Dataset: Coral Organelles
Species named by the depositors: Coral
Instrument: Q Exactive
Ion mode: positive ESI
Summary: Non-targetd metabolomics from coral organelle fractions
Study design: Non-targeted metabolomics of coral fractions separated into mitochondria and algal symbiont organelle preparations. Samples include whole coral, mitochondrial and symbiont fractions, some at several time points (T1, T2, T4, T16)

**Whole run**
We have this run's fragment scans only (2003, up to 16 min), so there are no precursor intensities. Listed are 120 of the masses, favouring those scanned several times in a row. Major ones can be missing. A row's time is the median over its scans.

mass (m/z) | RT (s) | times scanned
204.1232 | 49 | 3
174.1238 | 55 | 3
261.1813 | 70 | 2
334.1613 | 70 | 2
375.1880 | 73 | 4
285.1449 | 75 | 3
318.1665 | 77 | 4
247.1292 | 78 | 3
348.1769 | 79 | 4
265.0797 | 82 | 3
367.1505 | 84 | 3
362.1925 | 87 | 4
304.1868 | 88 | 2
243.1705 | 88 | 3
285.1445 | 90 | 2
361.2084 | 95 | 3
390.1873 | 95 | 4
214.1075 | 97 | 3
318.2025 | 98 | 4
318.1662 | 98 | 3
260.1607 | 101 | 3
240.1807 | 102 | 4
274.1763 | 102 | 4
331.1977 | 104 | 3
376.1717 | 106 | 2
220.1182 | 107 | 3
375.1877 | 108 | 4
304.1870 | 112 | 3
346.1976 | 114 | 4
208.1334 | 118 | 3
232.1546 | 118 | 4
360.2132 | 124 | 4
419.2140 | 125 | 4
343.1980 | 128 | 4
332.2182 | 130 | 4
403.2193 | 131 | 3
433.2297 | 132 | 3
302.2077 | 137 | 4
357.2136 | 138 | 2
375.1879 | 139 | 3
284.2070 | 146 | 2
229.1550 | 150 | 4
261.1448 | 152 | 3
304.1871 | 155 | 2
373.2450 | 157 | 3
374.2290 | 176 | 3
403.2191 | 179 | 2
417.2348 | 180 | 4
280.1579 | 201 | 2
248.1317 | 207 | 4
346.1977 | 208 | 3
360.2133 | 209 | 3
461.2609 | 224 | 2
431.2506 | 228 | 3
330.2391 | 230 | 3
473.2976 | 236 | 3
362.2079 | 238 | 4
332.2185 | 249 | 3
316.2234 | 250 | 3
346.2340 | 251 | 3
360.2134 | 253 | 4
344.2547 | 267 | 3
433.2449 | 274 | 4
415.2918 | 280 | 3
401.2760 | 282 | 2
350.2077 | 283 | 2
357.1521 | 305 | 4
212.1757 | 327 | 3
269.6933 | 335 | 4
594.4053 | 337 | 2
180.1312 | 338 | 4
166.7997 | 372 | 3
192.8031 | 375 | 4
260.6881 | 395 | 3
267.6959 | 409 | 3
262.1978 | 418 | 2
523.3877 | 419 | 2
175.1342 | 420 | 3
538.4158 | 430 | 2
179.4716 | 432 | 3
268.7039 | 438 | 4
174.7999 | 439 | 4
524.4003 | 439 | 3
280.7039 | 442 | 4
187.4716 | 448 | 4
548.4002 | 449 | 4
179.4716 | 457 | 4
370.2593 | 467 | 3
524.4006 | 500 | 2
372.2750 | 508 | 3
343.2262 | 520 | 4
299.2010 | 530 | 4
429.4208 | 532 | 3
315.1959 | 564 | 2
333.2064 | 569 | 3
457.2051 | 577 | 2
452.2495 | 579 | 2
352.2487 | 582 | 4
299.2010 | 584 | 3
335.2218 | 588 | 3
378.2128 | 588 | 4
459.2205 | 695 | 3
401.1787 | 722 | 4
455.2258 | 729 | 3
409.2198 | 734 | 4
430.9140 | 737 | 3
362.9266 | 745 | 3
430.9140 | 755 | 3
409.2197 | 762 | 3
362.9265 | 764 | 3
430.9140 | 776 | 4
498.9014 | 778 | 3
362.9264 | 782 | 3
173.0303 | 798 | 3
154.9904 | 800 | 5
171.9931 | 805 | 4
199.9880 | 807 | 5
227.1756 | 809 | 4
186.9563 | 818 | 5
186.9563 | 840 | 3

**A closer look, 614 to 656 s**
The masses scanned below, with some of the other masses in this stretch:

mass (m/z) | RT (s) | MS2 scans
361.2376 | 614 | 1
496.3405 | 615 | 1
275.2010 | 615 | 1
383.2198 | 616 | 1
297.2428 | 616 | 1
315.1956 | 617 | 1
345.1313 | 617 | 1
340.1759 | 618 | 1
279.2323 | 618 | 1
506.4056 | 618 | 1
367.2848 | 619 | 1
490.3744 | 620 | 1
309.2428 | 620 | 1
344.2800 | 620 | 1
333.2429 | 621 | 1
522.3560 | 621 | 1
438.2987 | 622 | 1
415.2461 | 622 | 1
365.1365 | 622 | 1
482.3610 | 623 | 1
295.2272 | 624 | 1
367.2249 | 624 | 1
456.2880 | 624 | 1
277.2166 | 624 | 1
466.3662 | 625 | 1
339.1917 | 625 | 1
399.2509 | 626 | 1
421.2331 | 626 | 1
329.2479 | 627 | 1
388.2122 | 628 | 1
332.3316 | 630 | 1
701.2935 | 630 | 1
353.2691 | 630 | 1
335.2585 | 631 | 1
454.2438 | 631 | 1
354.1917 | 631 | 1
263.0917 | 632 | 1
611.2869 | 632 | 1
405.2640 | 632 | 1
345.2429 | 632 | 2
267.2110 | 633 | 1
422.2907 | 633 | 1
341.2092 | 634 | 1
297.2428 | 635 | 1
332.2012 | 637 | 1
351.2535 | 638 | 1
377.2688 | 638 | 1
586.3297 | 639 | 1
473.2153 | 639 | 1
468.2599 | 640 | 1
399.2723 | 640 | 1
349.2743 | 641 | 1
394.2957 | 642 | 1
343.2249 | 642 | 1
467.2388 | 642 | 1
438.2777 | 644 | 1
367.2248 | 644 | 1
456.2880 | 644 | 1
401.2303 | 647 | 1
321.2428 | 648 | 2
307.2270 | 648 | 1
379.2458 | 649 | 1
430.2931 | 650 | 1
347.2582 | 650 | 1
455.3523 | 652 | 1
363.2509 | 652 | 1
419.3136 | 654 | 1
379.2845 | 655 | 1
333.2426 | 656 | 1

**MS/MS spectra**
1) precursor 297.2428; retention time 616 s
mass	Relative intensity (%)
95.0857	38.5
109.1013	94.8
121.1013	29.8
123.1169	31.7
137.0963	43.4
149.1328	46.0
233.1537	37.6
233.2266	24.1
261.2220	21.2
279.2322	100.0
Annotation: Ion formula C18H33O3+; adduct and structure open. (p = 1.00)

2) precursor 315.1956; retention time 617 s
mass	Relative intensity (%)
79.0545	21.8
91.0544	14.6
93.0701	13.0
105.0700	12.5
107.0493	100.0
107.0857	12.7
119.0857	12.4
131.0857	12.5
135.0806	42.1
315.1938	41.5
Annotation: Ion formula C20H27O3+; adduct and structure open. (p = 1.00)

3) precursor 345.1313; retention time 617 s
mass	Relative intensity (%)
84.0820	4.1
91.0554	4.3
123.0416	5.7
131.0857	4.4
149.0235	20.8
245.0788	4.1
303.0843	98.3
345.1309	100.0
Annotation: C17H22NaO6+; most likely C17H22O6 as [M+Na]+. No structure assigned. (p = 0.96)

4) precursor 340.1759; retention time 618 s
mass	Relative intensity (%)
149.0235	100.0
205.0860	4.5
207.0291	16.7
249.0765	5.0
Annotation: Appears at about the same time as scan 3, and together they fit one molecule, C17H22O6, as [M+Na]+ there and [M+NH4]+ here. The ion is then C17H26NO6+.

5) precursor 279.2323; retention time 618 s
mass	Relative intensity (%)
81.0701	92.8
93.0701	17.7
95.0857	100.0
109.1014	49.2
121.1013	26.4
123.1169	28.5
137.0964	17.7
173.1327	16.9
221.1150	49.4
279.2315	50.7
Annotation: Probably FA 18:3, C18H30O2, as [M+H]+. (p = 0.81)

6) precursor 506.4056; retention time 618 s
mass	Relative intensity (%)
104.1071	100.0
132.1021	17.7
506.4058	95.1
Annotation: The ion is best explained as C27H56NO7+.

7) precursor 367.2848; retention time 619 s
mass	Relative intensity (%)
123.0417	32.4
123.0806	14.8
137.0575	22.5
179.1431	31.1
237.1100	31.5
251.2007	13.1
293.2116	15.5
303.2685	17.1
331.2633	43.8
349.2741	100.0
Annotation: Precursor loses H2O to 349.2741, 2 H2O to 331.2633, CH2O2 + H2O to 303.2685. C22H39O4+; most likely C22H38O4 as [M+H]+. No structure assigned. (p = 0.88)

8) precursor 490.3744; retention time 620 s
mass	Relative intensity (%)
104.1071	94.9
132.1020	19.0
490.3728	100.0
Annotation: Fragments: 132.1020 C6H14NO2+, 104.1071 C5H14NO+. Ion formula C26H52NO7+; adduct and structure open. (p = 0.99)

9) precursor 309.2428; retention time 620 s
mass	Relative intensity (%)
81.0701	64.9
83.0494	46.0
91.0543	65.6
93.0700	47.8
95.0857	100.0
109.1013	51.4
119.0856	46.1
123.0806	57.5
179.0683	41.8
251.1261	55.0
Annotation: Ion formula C19H33O3+; adduct and structure open. (p = 0.98)

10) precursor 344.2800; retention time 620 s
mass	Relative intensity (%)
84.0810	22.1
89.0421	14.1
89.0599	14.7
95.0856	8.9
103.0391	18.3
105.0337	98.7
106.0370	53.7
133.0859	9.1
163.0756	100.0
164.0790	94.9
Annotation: Best ion formula, uncertain: C19H38NO4+. This scan alone may not settle the call. (p = 0.89)

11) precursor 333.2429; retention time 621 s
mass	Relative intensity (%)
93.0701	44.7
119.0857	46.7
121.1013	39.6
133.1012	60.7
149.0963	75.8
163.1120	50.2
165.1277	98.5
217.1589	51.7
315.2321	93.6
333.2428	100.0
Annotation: Ion formula C21H33O3+; adduct and structure open. (p = 1.00)

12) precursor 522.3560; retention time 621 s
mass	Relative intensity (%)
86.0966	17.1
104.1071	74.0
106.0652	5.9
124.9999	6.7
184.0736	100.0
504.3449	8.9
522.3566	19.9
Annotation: Fragments: 504.3449 C26H51NO6P+, 184.0736 C5H15NO4P+, 104.1071 C5H14NO+, 86.0966 C5H12N+. [M+H]+ of LPC 18:1, C26H52NO7P (rule-based lipid annotation).

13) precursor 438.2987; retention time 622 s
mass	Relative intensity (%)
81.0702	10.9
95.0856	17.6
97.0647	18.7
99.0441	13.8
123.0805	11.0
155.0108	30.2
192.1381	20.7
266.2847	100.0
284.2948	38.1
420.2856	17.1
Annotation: Tentatively the lipid LPE O-16:1 (C21H44NO6P, [M+H]+). (p = 0.62)

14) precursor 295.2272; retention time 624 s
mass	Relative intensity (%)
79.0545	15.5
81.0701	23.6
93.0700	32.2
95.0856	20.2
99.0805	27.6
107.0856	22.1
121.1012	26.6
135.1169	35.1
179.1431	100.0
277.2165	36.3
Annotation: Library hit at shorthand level: FA 18:3;O | C18H30O3 | [M+H]+. Belongs to fatty acid.

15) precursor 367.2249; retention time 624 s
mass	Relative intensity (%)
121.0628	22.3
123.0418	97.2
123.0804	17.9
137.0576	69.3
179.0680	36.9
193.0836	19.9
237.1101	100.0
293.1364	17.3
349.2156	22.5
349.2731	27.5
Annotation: C22H32NaO3+; most likely C22H32O3 as [M+Na]+. No structure assigned. (p = 0.77)

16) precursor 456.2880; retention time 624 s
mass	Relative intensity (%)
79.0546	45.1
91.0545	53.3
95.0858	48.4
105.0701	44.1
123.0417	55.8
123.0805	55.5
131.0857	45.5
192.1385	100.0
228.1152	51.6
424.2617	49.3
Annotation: Precursor loses CH4O to 424.2617. Fragments with one fitting formula: 131.0857 C10H11+, 123.0805 C8H11O+, 95.0858 C7H11+, 91.0545 C7H7+, 79.0546 C6H7+.

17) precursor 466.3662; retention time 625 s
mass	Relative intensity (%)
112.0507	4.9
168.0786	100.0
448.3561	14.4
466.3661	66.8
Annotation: Precursor loses H2O to 448.3561. Best ion formula, uncertain: C24H53NO5P+. (p = 0.73)

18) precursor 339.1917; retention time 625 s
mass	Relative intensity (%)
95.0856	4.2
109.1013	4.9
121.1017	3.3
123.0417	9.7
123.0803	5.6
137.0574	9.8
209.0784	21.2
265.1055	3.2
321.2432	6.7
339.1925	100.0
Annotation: Comes out with scan 14, and the two masses fit one molecule, C18H30O3, as [M+H]+ there and [M+2Na-H]+ here. From this scan alone: Best ion formula, uncertain: C20H28NaO3+. (p = 0.69)

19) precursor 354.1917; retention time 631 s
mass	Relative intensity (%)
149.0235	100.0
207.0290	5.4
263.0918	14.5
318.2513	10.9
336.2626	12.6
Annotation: Tentatively Butylphthalyl butylglycolate, CCCCOC(=O)COC(=O)c1ccccc1C(=O)OCCCC or a related isomer (C18H24O6, [M+NH4]+). (p = 0.59) Likely class: Benzene and substituted derivatives.

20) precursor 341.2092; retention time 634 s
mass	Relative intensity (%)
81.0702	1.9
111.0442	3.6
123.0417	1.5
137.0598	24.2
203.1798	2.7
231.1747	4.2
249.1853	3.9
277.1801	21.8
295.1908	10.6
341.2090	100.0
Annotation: C20H30NaO3+; most likely C20H30O3 as [M+Na]+. No structure assigned. This scan alone may not settle the call. (p = 0.86)

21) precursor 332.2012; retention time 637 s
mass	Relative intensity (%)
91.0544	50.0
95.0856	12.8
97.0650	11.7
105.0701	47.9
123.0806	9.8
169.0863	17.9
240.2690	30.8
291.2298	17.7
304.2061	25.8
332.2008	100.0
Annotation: Precursor loses CO to 304.2061. Fragments with one fitting formula: 169.0863 C9H13O3+, 105.0701 C8H9+, 97.0650 C6H9O+, 95.0856 C7H11+, 91.0544 C7H7+.

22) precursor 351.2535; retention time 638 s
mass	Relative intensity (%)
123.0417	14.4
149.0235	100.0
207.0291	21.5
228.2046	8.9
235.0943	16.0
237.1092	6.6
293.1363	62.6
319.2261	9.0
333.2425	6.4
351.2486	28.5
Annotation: Ion formula C21H35O4+; adduct and structure open.

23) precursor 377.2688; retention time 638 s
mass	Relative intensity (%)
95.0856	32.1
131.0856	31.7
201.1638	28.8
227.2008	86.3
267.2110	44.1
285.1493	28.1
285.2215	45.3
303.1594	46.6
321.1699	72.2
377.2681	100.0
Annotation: Ion formula C23H37O4+; adduct and structure open. This scan alone may not settle the call. (p = 0.94)

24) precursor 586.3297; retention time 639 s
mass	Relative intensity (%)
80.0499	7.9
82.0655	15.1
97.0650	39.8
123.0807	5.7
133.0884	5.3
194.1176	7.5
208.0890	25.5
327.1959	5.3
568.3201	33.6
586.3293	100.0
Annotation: Precursor loses H2O to 568.3201. Fragments with one fitting formula: 123.0807 C8H11O+, 97.0650 C6H9O+, 82.0655 C5H8N+, 80.0499 C5H6N+.

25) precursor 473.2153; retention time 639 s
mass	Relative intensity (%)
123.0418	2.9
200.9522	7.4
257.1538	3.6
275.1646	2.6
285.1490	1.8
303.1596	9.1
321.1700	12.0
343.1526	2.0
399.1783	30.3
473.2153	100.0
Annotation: C24H34NaO8+; most likely C24H34O8 as [M+Na]+. No structure assigned. (p = 0.75)

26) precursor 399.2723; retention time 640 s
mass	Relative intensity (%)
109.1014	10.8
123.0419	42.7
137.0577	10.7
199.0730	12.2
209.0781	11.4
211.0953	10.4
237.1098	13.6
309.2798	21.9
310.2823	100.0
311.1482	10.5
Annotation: Fragments with one fitting formula: 109.1014 C8H13+.

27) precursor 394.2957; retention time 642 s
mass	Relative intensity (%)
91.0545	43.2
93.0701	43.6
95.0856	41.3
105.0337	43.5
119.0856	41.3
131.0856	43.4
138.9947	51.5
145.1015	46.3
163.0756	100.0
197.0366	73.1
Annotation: Probably MG 20:5, C23H36O4, as [M+NH4]+. (p = 0.71)

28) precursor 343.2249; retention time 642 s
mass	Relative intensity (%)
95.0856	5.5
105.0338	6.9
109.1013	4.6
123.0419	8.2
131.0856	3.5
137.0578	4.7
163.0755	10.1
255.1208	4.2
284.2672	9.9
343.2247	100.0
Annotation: Best ion formula, uncertain: C20H32NaO3+. (p = 0.78)

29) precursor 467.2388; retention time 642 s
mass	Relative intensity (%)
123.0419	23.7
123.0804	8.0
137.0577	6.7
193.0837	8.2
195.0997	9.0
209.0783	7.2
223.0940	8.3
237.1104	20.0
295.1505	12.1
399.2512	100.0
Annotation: Best ion formula, uncertain: C19H41NaO9P+. Another ion of the same compound would help confirm this. (p = 0.69)

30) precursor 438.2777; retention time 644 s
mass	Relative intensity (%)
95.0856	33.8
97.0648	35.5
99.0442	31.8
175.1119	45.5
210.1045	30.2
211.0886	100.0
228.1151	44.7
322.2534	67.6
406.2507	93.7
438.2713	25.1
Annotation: Precursor loses CH4O to 406.2507. Peaks explained: 406.2507 C24H37ClNO2+, 322.2534 C23H32N+, 228.1151 C12H19ClNO+, 211.0886 C12H16ClO+, 175.1119 C12H15O+, 97.0648 C6H9O+. C25H41ClNO3+; most likely C25H40ClNO3 as [M+H]+. No structure assigned. (p = 0.76)

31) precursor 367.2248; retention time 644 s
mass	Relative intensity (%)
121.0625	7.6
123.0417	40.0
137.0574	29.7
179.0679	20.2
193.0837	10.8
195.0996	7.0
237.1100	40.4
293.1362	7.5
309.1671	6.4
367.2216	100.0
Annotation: Not annotated.

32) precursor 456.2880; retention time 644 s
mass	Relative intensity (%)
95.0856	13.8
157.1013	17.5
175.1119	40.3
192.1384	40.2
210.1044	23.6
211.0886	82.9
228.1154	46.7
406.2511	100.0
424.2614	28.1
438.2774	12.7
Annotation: Precursor loses H2O to 438.2774, CH4O to 424.2614. Best ion formula, uncertain: C25H43ClNO4+. (p = 0.54)

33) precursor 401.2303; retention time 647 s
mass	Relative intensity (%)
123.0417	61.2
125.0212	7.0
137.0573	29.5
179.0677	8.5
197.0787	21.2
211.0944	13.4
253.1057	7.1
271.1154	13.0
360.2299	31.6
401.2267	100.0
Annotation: Formula candidates: C22H34NaO5+, score 0.12.

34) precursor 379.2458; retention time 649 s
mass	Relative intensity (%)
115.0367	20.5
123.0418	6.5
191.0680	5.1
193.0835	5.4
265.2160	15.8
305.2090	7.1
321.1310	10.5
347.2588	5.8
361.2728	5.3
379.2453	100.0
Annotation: Fragments: 265.2160 C17H29O2+, 115.0367 C3H8NaO3+. Best ion formula, uncertain: C20H36NaO5+. (p = 0.59)

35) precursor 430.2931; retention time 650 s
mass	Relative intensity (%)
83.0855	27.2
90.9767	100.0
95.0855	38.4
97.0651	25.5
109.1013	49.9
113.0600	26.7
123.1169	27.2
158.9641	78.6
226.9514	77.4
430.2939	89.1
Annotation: C24H41NNaO4+; most likely C24H41NO4 as [M+Na]+. No structure assigned. Another ion of the same compound would help confirm this. (p = 0.77)

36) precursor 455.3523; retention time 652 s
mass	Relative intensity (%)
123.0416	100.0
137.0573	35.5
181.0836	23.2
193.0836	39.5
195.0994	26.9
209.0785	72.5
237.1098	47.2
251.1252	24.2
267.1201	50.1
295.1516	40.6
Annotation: Ion formula C30H47O3+; adduct and structure open. This scan alone may not settle the call. Much of the strong signal is not assigned to this ion.

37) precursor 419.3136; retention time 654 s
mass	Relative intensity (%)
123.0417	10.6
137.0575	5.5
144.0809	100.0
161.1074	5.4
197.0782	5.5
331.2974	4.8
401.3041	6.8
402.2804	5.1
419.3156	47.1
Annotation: Ion formula C24H44NaO4+; adduct and structure open. This scan alone may not settle the call. Much of the strong signal is not assigned to this ion.

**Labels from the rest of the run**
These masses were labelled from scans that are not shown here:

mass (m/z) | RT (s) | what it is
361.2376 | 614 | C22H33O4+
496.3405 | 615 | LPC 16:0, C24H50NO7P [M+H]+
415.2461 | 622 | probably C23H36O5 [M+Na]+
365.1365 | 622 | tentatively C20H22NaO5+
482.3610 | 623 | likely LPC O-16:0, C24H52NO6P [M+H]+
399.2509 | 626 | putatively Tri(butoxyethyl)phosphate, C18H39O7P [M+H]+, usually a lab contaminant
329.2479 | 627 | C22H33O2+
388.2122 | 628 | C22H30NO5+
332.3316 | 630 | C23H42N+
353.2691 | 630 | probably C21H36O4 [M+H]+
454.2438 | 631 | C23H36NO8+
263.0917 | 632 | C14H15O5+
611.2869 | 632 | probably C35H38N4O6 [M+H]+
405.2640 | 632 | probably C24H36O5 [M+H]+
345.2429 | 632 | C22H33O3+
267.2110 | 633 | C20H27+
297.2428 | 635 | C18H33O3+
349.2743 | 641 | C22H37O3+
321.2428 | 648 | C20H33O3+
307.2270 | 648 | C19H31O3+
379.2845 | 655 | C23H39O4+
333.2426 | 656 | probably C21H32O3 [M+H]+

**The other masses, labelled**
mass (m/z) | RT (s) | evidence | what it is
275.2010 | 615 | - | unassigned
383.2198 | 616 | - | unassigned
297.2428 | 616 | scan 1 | C18H33O3+
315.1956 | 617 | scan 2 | C20H27O3+
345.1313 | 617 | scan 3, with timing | probably [M+Na]+ of the molecule that gives 340.1759 (C17H22O6)
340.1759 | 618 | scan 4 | probably C17H22O6 [M+NH4]+
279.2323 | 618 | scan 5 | likely FA 18:3, C18H30O2 [M+H]+
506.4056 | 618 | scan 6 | C27H56NO7+
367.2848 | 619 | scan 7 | probably C22H38O4 [M+H]+
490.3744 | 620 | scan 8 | C26H52NO7+
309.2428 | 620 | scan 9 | C19H33O3+
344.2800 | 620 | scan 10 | tentatively C19H38NO4+
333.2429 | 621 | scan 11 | C21H33O3+
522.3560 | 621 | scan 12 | LPC 18:1, C26H52NO7P [M+H]+
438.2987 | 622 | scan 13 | tentatively LPE O-16:1, C21H44NO6P [M+H]+
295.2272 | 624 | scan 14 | putatively FA 18:3;O, C18H30O3 [M+H]+
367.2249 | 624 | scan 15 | probably C22H32O3 [M+Na]+
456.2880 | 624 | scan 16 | unassigned
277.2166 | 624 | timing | probably [M+H-H2O]+ of the molecule that gives 295.2272 (putatively FA 18:3;O)
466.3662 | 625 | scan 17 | tentatively C24H53NO5P+
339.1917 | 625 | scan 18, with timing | tentatively C20H28NaO3+, though it may just be [M+2Na-H]+ of the molecule that gives 295.2272 (putatively FA 18:3;O)
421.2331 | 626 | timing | probably [M+Na]+ of the molecule that gives 399.2509 (putatively Tri(butoxyethyl)phosphate), usually a lab contaminant
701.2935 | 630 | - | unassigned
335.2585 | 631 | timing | probably [M+H-H2O]+ of the molecule that gives 353.2691 (C21H36O4)
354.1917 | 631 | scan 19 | tentatively Butylphthalyl butylglycolate or an isomer, C18H24O6 [M+NH4]+, usually a lab contaminant
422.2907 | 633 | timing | probably [M+NH4]+ of the molecule that gives 405.2640 (C24H36O5)
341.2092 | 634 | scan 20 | probably C20H30O3 [M+Na]+
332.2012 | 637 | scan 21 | unassigned
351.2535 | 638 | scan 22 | probably C21H35O4+
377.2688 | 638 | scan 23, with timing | probably [M+H]+ of the molecule that gives 394.2957 (likely MG 20:5)
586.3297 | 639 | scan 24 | unassigned
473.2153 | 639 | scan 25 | probably C24H34O8 [M+Na]+
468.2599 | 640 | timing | probably [M+NH4]+ of the molecule that gives 473.2153 (C24H34O8)
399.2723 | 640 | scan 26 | unassigned
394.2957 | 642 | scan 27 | likely MG 20:5, C23H36O4 [M+NH4]+
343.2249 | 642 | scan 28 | tentatively C20H32NaO3+
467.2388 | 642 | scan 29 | tentatively C19H41NaO9P+
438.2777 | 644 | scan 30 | probably C25H40ClNO3 [M+H]+
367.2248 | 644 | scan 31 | unassigned
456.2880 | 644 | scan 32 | tentatively C25H43ClNO4+
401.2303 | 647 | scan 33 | unassigned
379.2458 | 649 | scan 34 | tentatively C20H36NaO5+
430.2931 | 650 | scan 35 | probably C24H41NO4 [M+Na]+
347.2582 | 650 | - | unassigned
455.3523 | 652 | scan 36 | probably C30H47O3+ (the spectrum may be mixed)
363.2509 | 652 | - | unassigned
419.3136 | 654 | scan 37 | probably C24H44NaO4+ (the spectrum may be mixed)

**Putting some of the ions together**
- At 618 s, 2 masses probably come from one molecule, C17H22O6: 340.1759 [M+NH4]+ and 345.1313 [M+Na]+.
- At 624 s, 2 masses probably come from one molecule, putatively FA 18:3;O (C18H30O3): 295.2272 [M+H]+ and 277.2166 [M+H-H2O]+.
- At 626 s, 2 masses probably come from one molecule, putatively Tri(butoxyethyl)phosphate (C18H39O7P), usually a lab contaminant: 399.2509 [M+H]+ and 421.2331 [M+Na]+.
- At 630 s, 2 masses probably come from one molecule, C21H36O4: 353.2691 [M+H]+ and 335.2585 [M+H-H2O]+.
- At 632 s, 2 masses probably come from one molecule, C24H36O5: 405.2640 [M+H]+ and 422.2907 [M+NH4]+.
- At 639 s, 2 masses probably come from one molecule, C24H34O8: 473.2153 [M+Na]+ and 468.2599 [M+NH4]+.
- At 642 s, 2 masses probably come from one molecule, likely MG 20:5 (C23H36O4): 394.2957 [M+NH4]+ and 377.2688 [M+H]+.